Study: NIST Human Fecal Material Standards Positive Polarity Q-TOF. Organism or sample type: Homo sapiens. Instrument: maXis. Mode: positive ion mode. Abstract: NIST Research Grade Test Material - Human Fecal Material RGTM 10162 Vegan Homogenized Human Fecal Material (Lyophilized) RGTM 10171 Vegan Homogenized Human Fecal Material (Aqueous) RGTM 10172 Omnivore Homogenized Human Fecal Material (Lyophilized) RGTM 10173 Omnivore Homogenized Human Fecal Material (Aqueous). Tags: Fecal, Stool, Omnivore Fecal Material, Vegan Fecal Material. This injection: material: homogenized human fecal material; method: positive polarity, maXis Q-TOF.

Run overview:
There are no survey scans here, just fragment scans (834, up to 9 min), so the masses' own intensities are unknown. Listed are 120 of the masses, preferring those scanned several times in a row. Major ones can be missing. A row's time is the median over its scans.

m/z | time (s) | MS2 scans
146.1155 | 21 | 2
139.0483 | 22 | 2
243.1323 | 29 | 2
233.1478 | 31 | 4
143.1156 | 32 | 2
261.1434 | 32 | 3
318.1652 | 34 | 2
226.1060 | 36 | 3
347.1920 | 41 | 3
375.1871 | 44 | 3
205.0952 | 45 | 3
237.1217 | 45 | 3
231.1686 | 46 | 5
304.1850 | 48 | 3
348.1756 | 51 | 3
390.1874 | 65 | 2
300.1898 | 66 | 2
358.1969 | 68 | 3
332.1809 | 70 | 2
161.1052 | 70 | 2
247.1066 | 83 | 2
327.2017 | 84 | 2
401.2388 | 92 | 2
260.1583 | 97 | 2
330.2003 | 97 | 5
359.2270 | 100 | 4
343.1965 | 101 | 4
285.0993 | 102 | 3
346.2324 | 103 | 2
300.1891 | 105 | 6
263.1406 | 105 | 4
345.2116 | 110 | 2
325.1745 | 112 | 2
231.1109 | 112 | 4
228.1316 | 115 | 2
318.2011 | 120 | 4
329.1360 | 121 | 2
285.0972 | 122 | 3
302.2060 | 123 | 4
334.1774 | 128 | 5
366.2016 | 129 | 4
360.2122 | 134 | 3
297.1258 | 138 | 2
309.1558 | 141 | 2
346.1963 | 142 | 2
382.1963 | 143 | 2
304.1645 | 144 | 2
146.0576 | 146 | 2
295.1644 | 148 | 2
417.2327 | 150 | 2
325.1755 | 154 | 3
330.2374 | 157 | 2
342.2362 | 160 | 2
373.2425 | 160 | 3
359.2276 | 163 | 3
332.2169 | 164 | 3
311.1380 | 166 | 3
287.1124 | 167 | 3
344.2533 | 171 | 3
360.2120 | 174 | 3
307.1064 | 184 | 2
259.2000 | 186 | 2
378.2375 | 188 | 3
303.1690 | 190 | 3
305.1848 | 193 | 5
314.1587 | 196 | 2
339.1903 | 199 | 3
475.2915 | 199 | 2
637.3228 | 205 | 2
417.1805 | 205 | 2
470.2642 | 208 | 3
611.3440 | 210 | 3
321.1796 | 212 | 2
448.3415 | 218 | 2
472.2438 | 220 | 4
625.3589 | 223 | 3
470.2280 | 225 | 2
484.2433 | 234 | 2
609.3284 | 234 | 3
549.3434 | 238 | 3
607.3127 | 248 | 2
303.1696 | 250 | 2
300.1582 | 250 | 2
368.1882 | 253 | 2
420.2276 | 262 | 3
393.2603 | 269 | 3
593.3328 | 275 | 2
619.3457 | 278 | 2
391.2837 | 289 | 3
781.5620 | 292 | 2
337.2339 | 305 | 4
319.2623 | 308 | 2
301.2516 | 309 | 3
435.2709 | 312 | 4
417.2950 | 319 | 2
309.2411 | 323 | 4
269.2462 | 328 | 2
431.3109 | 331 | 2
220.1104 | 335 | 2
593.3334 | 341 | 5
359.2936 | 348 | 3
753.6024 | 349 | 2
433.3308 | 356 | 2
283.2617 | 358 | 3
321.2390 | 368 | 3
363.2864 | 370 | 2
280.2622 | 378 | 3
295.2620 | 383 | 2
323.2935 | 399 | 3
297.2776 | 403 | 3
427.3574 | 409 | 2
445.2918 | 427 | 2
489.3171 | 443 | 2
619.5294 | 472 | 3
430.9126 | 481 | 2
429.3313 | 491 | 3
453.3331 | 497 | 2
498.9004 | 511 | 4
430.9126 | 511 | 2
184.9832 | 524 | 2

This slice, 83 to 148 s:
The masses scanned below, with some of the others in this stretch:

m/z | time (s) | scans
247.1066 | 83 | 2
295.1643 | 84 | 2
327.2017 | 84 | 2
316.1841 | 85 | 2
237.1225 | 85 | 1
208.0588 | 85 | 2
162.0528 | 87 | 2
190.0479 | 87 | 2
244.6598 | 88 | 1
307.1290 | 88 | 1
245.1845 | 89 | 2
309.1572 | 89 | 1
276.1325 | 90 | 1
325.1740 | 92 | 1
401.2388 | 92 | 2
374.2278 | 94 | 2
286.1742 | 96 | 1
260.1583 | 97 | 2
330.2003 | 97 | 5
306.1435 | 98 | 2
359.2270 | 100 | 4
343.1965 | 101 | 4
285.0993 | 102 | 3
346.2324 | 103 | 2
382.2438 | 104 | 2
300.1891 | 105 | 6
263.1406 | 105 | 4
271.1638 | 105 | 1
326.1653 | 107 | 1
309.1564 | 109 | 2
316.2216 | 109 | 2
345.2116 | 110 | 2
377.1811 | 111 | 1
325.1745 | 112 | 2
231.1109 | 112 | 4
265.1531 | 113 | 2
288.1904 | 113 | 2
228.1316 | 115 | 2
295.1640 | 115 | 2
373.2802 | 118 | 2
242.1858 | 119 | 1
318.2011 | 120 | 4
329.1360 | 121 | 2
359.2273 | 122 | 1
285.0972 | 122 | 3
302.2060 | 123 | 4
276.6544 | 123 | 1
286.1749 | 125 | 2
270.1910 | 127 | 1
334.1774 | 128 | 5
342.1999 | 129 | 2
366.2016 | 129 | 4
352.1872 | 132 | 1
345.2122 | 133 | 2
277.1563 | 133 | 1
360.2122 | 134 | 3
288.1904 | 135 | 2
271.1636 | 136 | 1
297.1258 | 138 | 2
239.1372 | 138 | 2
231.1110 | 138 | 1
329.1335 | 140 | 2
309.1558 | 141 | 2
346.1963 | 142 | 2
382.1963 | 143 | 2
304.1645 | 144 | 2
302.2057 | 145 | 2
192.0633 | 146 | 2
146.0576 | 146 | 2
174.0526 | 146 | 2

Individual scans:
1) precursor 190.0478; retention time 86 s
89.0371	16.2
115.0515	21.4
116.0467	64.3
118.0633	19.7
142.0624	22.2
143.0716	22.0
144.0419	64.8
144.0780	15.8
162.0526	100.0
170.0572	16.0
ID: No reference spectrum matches. Ranked ion formulas (unconfirmed): C10H8NO3+ 0.82. Top candidate: [M+H]+ of C10H7NO3. Under C10H8NO3+: peaks explained: 162.0526 C9H8NO2+, 144.0419 C9H6NO+, 118.0633 C8H8N+, 89.0371 C7H5+. Neutral losses: CO to 162.0526, CH2O2 to 144.0419, C2H2O3 to 116.0467.

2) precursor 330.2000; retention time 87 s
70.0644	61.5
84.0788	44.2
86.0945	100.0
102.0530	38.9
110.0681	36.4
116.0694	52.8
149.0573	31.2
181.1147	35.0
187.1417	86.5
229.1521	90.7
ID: Ion C15H28N3O5+, likely [M+H]+ of C15H27N3O5; structure open. Confidence 0.89.
Assigned peaks: 70.0644 = C4H8N+; 84.0788 = C5H10N+; 86.0945 = C5H12N+; 102.0530 = C4H8NO2+; 116.0694 = C5H10NO2+; 149.0573 = C9H9O2+; 187.1417 = C9H19N2O2+; 229.1521 = C11H21N2O3+
Chance of each structure for C15H27N3O5 [M+H]+: Thr-Leu-Pro, CC(C)CC(NC(=O)C(N)C(C)O)C(=O)N1CCCC1C(=O)O, p=7%; Thr-Ile-Pro, CCC(C)C(NC(=O)C(N)C(C)O)C(=O)N1CCCC1C(=O)O, p=6%; Ile-Thr-Pro, CCC(C)C(N)C(=O)NC(C(=O)N1CCCC1C(=O)O)C(C)O, p=6%; Leu-Thr-Pro, CC(C)CC(N)C(=O)NC(C(=O)N1CCCC1C(=O)O)C(C)O, p=4%; other, p=77%

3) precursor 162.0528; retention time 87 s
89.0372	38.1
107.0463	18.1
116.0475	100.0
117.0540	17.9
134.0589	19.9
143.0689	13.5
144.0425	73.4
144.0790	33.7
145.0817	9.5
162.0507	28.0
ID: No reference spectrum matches. No formula scored well. Neutral losses: H2O to 144.0425, CH2O2 to 116.0475. By mass alone: 117.0540 C5H9O3+, 89.0372 C7H5+.

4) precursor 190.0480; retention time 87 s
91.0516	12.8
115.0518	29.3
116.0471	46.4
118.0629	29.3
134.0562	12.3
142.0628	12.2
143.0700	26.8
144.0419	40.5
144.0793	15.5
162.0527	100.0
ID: Tentative composition C10H8NO3+. A better scan would help confirm this. Confidence 0.59.
Assigned peaks: 115.0518 = C9H7+ loss of CHNO3; 116.0471 = C8H6N+ loss of C2H2O3; 118.0629 = C8H8N+ loss of C2O3; 144.0419 = C9H6NO+ loss of CH2O2; 162.0527 = C9H8NO2+ loss of CO

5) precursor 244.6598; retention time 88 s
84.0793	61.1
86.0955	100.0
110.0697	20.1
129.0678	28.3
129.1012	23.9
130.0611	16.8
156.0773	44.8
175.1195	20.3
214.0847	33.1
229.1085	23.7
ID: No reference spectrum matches. No formula scored well.

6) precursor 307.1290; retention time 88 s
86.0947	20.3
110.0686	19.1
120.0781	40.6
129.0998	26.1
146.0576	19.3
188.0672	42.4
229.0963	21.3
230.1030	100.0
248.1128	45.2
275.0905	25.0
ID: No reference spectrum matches. Ranked ion formulas (unconfirmed): C15H19N2O5+ 0.27. By mass alone: 86.0947 C5H12N+.

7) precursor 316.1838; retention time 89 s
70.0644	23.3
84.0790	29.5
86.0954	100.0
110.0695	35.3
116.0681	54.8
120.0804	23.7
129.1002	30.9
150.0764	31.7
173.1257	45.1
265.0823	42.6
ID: Ion C14H26N3O5+, likely [M+H]+ of C14H25N3O5; structure open. Confidence 0.78.
Assigned peaks: 70.0644 = C4H8N+; 84.0790 = C5H10N+; 86.0954 = C5H12N+; 110.0695 = C5H8N3+; 116.0681 = C5H10NO2+; 129.1002 = C6H13N2O+; 173.1257 = C8H17N2O2+

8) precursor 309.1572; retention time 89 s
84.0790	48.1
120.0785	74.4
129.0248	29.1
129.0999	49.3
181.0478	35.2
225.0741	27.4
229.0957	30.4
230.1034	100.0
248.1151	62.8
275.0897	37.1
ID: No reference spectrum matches. Ranked ion formulas (unconfirmed): C19H21N2O2+ 0.27. By mass alone: 84.0790 C5H10N+. Possible markers: 84.0790 (lysine or pipecolate immonium).

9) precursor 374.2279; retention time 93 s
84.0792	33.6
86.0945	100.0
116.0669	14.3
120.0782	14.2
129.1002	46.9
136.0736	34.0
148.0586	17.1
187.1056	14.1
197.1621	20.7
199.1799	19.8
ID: Ion C17H32N3O6+, likely [M+H]+ of C17H31N3O6; structure open. Confidence 0.96.
Assigned peaks: 84.0792 = C5H10N+; 86.0945 = C5H12N+; 129.1002 = C6H13N2O+; 136.0736 = C8H10NO+; 148.0586 = C5H10NO4+; 187.1056 = C8H15N2O3+; 197.1621 = C11H21N2O+
Chance of each structure for C17H31N3O6 [M+H]+: Leu-Leu-Glu, CC(C)CC(N)C(=O)NC(CC(C)C)C(=O)NC(CCC(=O)O)C(=O)O, p=9%; Ile-Ile-Glu, CCC(C)C(N)C(=O)NC(C(=O)NC(CCC(=O)O)C(=O)O)C(C)CC, p=5%; other, p=86%

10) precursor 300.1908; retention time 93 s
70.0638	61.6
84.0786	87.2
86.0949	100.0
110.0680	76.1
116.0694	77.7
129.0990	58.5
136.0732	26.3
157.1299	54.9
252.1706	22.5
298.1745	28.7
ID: Tentative composition C14H26N3O4+. Confidence 0.55.
Assigned peaks: 70.0638 = C4H8N+; 84.0786 = C5H10N+; 86.0949 = C5H12N+; 116.0694 = C5H10NO2+; 136.0732 = C8H10NO+
Chance of each structure for C14H25N3O4 [M+H]+: Leu-Ala-Pro, CC(C)CC(N)C(=O)NC(C)C(=O)N1CCCC1C(=O)O, p=19%; Ala-Leu-Pro, CC(C)CC(NC(=O)C(C)N)C(=O)N1CCCC1C(=O)O, p=8%; Ala-Ile-Pro, CCC(C)C(NC(=O)C(C)N)C(=O)N1CCCC1C(=O)O, p=8%; Ile-Ala-Pro, CCC(C)C(N)C(=O)NC(C)C(=O)N1CCCC1C(=O)O, p=7%; other, p=58%

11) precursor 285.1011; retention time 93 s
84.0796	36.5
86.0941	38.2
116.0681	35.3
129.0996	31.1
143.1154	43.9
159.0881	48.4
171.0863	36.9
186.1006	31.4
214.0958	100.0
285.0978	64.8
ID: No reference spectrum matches. No formula scored well. By mass alone: 116.0681 C5H10NO2+, 84.0796 C5H10N+. Possible markers: 84.0796 (lysine or pipecolate immonium).

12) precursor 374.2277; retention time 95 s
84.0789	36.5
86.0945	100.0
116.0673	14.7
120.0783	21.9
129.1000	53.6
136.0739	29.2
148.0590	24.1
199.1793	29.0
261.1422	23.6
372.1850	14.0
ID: Ion C17H32N3O6+, likely [M+H]+ of C17H31N3O6; structure open. Confidence 0.95.
Assigned peaks: 84.0789 = C5H10N+; 86.0945 = C5H12N+; 129.1000 = C6H13N2O+; 136.0739 = C8H10NO+; 148.0590 = C5H10NO4+; 199.1793 = C11H23N2O+; 261.1422 = C11H21N2O5+
Chance of each structure for C17H31N3O6 [M+H]+: Leu-Leu-Glu, CC(C)CC(N)C(=O)NC(CC(C)C)C(=O)NC(CCC(=O)O)C(=O)O, p=9%; Ile-Ile-Glu, CCC(C)C(N)C(=O)NC(C(=O)NC(CCC(=O)O)C(=O)O)C(C)CC, p=5%; other, p=86%

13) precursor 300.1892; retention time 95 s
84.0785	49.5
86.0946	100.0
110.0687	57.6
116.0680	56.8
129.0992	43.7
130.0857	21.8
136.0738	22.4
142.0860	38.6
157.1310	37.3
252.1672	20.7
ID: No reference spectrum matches. No formula scored well. By mass alone: 142.0860 C7H12NO2+, 130.0857 C6H12NO2+, 86.0946 C5H12N+. Possible markers: 86.0946 (leucine or isoleucine immonium).

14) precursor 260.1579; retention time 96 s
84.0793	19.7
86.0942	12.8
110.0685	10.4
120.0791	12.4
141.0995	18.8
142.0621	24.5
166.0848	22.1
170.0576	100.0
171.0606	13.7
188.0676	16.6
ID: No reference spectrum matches. No formula scored well. By mass alone: 86.0942 C5H12N+, 84.0793 C5H10N+. Possible markers: 84.0793 (lysine or pipecolate immonium).

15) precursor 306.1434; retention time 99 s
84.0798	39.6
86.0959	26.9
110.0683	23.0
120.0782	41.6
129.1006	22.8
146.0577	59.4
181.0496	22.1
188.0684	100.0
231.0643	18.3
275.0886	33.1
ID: Tentative composition C15H20N3O4+. Confidence 0.65.
Assigned peaks: 84.0798 = C5H10N+; 86.0959 = C5H12N+; 129.1006 = C6H13N2O+; 146.0577 = C9H8NO+; 188.0684 = C11H10NO2+; 231.0643 = C13H11O4+ loss of C2H9N3
Chance of each structure: Thr-Trp, CC(O)C(N)C(=O)NC(Cc1c[nH]c2ccccc12)C(=O)O as [M+H]+, p=15%; 3-(1H-indol-3-yl)-2-(4-oxobutanoylamino)propanoic acid, O=CCCC(=O)NC(Cc1c[nH]c2ccccc12)C(=O)O as [M+NH4]+, p=6%; CC(CNNC(Cc1c[nH]c2ccccc12)C(=O)O)C(=O)O as [M+H]+, p=5%; other, p=74%

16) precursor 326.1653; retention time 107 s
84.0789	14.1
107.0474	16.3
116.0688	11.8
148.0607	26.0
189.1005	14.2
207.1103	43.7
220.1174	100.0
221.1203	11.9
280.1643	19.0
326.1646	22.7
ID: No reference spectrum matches. No formula scored well. By mass alone: 116.0688 C5H10NO2+, 84.0789 C5H10N+.

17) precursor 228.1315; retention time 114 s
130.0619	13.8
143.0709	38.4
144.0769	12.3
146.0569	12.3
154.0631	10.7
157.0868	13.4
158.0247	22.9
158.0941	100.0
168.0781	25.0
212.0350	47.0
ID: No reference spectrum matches. No formula scored well.

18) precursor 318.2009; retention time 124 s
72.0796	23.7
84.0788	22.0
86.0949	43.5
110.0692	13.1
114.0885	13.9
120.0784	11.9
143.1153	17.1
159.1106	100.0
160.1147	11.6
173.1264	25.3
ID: Ion C14H28N3O5+, likely [M+H]+ of C14H27N3O5; structure open. Confidence 0.91. Class: Carboxylic acids and derivatives.
Assigned peaks: 72.0796 = C4H10N+; 84.0788 = C5H10N+; 86.0949 = C5H12N+; 110.0692 = C5H8N3+; 143.1153 = C7H15N2O+; 159.1106 = C7H15N2O2+; 173.1264 = C8H17N2O2+
Chance of each structure for C14H27N3O5 [M+H]+: Ser-Val-Ile, CCC(C)C(NC(=O)C(NC(=O)C(N)CO)C(C)C)C(=O)O, p=20%; Ser-Val-Leu, CC(C)CC(NC(=O)C(NC(=O)C(N)CO)C(C)C)C(=O)O, p=15%; Ser-Leu-Val, CC(C)CC(NC(=O)C(N)CO)C(=O)NC(C(=O)O)C(C)C, p=7%; other, p=58%

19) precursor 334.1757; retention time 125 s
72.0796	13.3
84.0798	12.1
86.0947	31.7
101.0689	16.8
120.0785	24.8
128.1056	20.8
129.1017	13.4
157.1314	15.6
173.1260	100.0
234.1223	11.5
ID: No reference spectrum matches. Ranked ion formulas (unconfirmed): C17H24N3O4+ 0.45. By mass alone: 129.1017 C6H13N2O+, 101.0689 C4H9N2O+, 86.0947 C5H12N+, 84.0798 C5H10N+, 72.0796 C4H10N+. Possible markers: 86.0947 (leucine or isoleucine immonium).

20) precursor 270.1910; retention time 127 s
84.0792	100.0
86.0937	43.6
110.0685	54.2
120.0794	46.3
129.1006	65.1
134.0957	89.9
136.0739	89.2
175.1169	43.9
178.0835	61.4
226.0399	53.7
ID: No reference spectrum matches. No formula scored well. By mass alone: 84.0792 C5H10N+. Possible markers: 84.0792 (lysine or pipecolate immonium).

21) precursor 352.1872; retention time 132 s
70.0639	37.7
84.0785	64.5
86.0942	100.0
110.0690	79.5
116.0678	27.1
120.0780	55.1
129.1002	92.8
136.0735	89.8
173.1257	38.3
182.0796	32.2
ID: Tentative composition C17H26N3O5+. Confidence 0.65.
Assigned peaks: 70.0639 = C4H8N+; 86.0942 = C5H12N+; 110.0690 = C5H8N3+; 129.1002 = C6H13N2O+; 136.0735 = C8H10NO+; 173.1257 = C8H17N2O2+; 182.0796 = C9H12NO3+

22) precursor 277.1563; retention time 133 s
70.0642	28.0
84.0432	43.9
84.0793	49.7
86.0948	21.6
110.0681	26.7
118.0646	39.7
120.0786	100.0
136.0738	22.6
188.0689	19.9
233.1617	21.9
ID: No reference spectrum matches. Ranked ion formulas (unconfirmed): C12H25N2O3S+ 0.11. By mass alone: 118.0646 C8H8N+, 86.0948 C5H12N+, 84.0793 C5H10N+, 84.0432 C4H6NO+, 70.0642 C4H8N+. Possible markers: 84.0793 (lysine or pipecolate immonium), 84.0432 (glutamate or glutamine fragment), 70.0642 (proline immonium).

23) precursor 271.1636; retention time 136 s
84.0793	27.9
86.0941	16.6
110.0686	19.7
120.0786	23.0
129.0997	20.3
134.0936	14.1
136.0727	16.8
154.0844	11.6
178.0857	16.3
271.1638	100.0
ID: Tentative composition C13H23N2O4+. A better scan would help confirm this. Confidence 0.79.
Assigned peaks: 84.0793 = C5H10N+; 129.0997 = C6H13N2O+; 134.0936 = C9H12N+; 154.0844 = C8H12NO2+; 271.1638 = C13H23N2O4+ precursor

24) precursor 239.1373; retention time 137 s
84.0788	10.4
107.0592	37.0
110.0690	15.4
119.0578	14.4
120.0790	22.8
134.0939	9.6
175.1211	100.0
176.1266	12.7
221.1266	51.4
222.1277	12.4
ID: Tentative composition C12H19N2O3+. A better scan would help confirm this. Confidence 0.71.
Assigned peaks: 84.0788 = C5H10N+; 107.0592 = C6H7N2+; 119.0578 = C7H7N2+; 134.0939 = C9H12N+; 175.1211 = C11H15N2+ loss of CH2O2 + H2O; 221.1266 = C12H17N2O2+ loss of H2O

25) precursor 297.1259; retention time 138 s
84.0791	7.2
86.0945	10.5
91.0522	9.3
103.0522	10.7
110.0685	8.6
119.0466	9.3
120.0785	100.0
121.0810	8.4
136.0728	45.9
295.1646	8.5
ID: Tentatively H-Phe-Met-OH, CSCCC(NC(=O)C(N)Cc1ccccc1)C(=O)O or a related isomer (C14H20N2O3S, [M+H]+). Confidence 0.68. Class: Carboxylic acids and derivatives.
Assigned peaks: 84.0791 = C5H10N+; 86.0945 = C5H12N+; 91.0522 = C7H7+; 103.0522 = C8H7+; 119.0466 = C8H7O+

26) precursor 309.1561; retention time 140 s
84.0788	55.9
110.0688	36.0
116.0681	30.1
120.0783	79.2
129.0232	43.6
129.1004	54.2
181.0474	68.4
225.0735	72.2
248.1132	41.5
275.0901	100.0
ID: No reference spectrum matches. No formula scored well. By mass alone: 116.0681 C5H10NO2+, 84.0788 C5H10N+. Possible markers: 84.0788 (lysine or pipecolate immonium).

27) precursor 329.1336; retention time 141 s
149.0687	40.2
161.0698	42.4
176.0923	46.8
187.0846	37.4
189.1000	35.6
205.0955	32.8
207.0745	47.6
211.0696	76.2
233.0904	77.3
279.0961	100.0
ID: Reads as calcium adduct ion (CaC10H27NO8+). Confidence 0.52.

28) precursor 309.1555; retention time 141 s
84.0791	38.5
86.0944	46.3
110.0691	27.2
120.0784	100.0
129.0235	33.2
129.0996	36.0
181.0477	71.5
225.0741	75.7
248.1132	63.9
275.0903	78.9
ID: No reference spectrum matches. No formula scored well. By mass alone: 86.0944 C5H12N+, 84.0791 C5H10N+. Possible markers: 86.0944 (leucine or isoleucine immonium), 84.0791 (lysine or pipecolate immonium).

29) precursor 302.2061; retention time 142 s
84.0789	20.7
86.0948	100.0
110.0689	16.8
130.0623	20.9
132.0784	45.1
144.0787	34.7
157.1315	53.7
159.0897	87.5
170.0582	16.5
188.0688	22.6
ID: Ion C14H28N3O4+, likely [M+H]+ of C14H27N3O4; structure open. Confidence 0.90.
Assigned peaks: 84.0789 = C5H10N+; 86.0948 = C5H12N+; 110.0689 = C5H8N3+; 132.0784 = C9H10N+; 144.0787 = C10H10N+; 157.1315 = C8H17N2O+; 159.0897 = C10H11N2+

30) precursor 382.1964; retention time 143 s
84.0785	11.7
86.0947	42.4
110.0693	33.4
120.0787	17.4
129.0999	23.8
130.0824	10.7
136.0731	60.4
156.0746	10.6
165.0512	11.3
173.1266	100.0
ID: Tentatively Leu-Tyr-Ser, CC(C)CC(N)C(=O)NC(Cc1ccc(O)cc1)C(=O)NC(CO)C(=O)O or a related isomer (C18H27N3O6, [M+H]+). Confidence 0.52.
Assigned peaks: 86.0947 = C5H12N+; 110.0693 = C5H8N3+; 129.0999 = C6H13N2O+; 136.0731 = C8H10NO+; 156.0746 = C6H10N3O2+; 173.1266 = C8H17N2O2+

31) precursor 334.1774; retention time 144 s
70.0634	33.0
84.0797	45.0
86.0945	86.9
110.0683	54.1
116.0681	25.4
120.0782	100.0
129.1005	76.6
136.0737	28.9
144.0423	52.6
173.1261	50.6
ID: Ion C14H28N3O4S+, likely [M+H]+ of C14H27N3O4S; structure open. A better scan would help confirm this. Confidence 0.88.
Assigned peaks: 70.0634 = C4H8N+; 84.0797 = C5H10N+; 86.0945 = C5H12N+; 116.0681 = C5H10NO2+; 129.1005 = C6H13N2O+; 136.0737 = C8H10NO+; 144.0423 = C9H6NO+; 173.1261 = C8H17N2O2+

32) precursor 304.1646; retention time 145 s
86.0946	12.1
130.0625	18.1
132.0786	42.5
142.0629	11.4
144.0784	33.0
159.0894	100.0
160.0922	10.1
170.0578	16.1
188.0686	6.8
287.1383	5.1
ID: [M+H]+ of C16H21N3O3; probably tryptophylvaline, CC(C)C(NC(=O)C(N)Cc1c[nH]c2ccccc12)C(=O)O or a near isomer. Confidence 0.71. Class: Carboxylic acids and derivatives.
Assigned peaks: 86.0946 = C5H12N+; 130.0625 = C9H8N+; 132.0786 = C9H10N+; 142.0629 = C10H8N+; 144.0784 = C10H10N+; 159.0894 = C10H11N2+; 170.0578 = C11H8NO+; 188.0686 = C11H10NO2+

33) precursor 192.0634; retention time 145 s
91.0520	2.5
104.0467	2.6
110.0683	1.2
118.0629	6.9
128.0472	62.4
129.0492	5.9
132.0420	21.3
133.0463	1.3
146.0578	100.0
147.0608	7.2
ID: [M+H]+ of C10H9NO3, probably (2-oxo-2,3-dihydro-1H-indol-3-yl)acetic acid, O=C(O)CC1C(O)=Nc2ccccc21. Confidence 0.88. Class: Indoles and derivatives.
Assigned peaks: 118.0629 = C8H8N+ loss of C2H2O3; 128.0472 = C9H6N+ loss of CH2O2 + H2O; 132.0420 = C8H6NO+ (*C1C(O)=Nc2ccccc21); 146.0578 = C9H8NO+ loss of CH2O2
Chance of each structure for C10H9NO3 [M+H]+: (2-oxo-2,3-dihydro-1H-indol-3-yl)acetic acid, O=C(O)CC1C(O)=Nc2ccccc21, p=88%; other, p=12%

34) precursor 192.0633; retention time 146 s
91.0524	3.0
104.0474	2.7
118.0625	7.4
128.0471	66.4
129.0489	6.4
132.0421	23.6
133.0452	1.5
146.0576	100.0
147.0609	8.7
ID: [M+H]+ of C10H9NO3, probably (2-oxo-2,3-dihydro-1H-indol-3-yl)acetic acid, O=C(O)CC1C(O)=Nc2ccccc21. Confidence 0.88. Class: Indoles and derivatives.
Assigned peaks: 128.0471 = C9H6N+ loss of CH2O2 + H2O; 132.0421 = C8H6NO+ (*C1C(O)=Nc2ccccc21); 146.0576 = C9H8NO+ loss of CH2O2
Chance of each structure for C10H9NO3 [M+H]+: (2-oxo-2,3-dihydro-1H-indol-3-yl)acetic acid, O=C(O)CC1C(O)=Nc2ccccc21, p=88%; other, p=12%

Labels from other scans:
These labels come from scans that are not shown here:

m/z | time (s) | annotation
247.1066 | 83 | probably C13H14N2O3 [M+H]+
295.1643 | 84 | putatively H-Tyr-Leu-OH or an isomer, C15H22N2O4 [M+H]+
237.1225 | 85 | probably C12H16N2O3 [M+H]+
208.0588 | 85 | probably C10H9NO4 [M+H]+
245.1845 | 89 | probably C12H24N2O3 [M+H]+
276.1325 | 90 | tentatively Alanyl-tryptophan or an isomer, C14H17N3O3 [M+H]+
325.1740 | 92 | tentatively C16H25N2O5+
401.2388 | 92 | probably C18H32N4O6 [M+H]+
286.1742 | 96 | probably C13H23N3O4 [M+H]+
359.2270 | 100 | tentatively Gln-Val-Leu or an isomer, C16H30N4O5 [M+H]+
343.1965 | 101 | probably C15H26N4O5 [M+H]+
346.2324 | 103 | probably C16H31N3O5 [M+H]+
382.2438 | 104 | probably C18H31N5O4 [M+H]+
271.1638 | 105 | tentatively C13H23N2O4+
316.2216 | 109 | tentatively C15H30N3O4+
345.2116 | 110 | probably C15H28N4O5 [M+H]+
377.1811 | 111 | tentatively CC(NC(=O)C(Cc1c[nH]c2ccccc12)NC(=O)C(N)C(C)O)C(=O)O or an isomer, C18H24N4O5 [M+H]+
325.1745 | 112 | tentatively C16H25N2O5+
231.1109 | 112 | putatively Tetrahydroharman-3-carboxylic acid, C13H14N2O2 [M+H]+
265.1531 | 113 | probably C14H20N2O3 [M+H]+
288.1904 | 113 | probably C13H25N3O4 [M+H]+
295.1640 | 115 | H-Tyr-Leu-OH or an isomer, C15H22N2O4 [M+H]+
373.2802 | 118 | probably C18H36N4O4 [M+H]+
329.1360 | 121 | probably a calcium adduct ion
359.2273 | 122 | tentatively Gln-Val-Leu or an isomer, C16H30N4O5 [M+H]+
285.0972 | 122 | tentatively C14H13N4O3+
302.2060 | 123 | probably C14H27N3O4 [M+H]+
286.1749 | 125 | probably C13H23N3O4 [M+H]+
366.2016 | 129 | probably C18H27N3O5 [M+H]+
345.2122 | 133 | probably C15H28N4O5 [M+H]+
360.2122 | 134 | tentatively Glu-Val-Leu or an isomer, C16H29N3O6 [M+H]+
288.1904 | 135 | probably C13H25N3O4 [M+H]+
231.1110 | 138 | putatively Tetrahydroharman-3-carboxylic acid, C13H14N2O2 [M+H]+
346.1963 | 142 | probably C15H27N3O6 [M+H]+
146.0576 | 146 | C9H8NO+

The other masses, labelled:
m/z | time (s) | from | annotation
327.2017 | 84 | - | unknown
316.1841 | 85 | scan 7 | probably C14H25N3O5 [M+H]+
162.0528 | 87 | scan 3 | unknown
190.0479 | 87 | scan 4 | tentatively C10H8NO3+
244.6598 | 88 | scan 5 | unknown
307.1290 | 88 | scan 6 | unknown
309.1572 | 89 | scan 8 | unknown
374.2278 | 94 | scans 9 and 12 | probably C17H31N3O6 [M+H]+
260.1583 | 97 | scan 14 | unknown
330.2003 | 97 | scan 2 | probably C15H27N3O5 [M+H]+
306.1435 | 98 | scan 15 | tentatively C15H20N3O4+
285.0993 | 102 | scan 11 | unknown
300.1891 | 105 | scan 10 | tentatively C14H26N3O4+
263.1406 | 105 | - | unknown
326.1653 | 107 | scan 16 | unknown
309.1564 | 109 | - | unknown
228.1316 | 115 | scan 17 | unknown
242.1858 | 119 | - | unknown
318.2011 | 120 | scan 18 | probably C14H27N3O5 [M+H]+
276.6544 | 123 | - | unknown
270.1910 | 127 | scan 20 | unknown
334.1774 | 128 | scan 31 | probably C14H27N3O4S [M+H]+
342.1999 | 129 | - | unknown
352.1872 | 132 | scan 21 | tentatively C17H26N3O5+
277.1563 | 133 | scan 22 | unknown
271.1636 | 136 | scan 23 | tentatively C13H23N2O4+
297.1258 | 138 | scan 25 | tentatively H-Phe-Met-OH or an isomer, C14H20N2O3S [M+H]+
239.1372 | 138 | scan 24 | tentatively C12H19N2O3+
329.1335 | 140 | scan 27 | probably a calcium adduct ion
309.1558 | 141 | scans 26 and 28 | unknown
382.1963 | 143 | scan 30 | tentatively Leu-Tyr-Ser or an isomer, C18H27N3O6 [M+H]+
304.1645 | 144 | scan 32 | likely tryptophylvaline or an isomer, C16H21N3O3 [M+H]+
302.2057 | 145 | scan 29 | probably C14H27N3O4 [M+H]+
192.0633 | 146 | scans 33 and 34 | likely (2-oxo-2,3-dihydro-1H-indol-3-yl)acetic acid, C10H9NO3 [M+H]+
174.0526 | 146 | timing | probably [M+H-H2O]+ of the molecule that gives 192.0633 (likely (2-oxo-2,3-dihydro-1H-indol-3-yl)acetic acid)

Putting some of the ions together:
- At 146 s, 2 masses probably come from one molecule, likely (2-oxo-2,3-dihydro-1H-indol-3-yl)acetic acid (C10H9NO3): 192.0633 [M+H]+ and 174.0526 [M+H-H2O]+.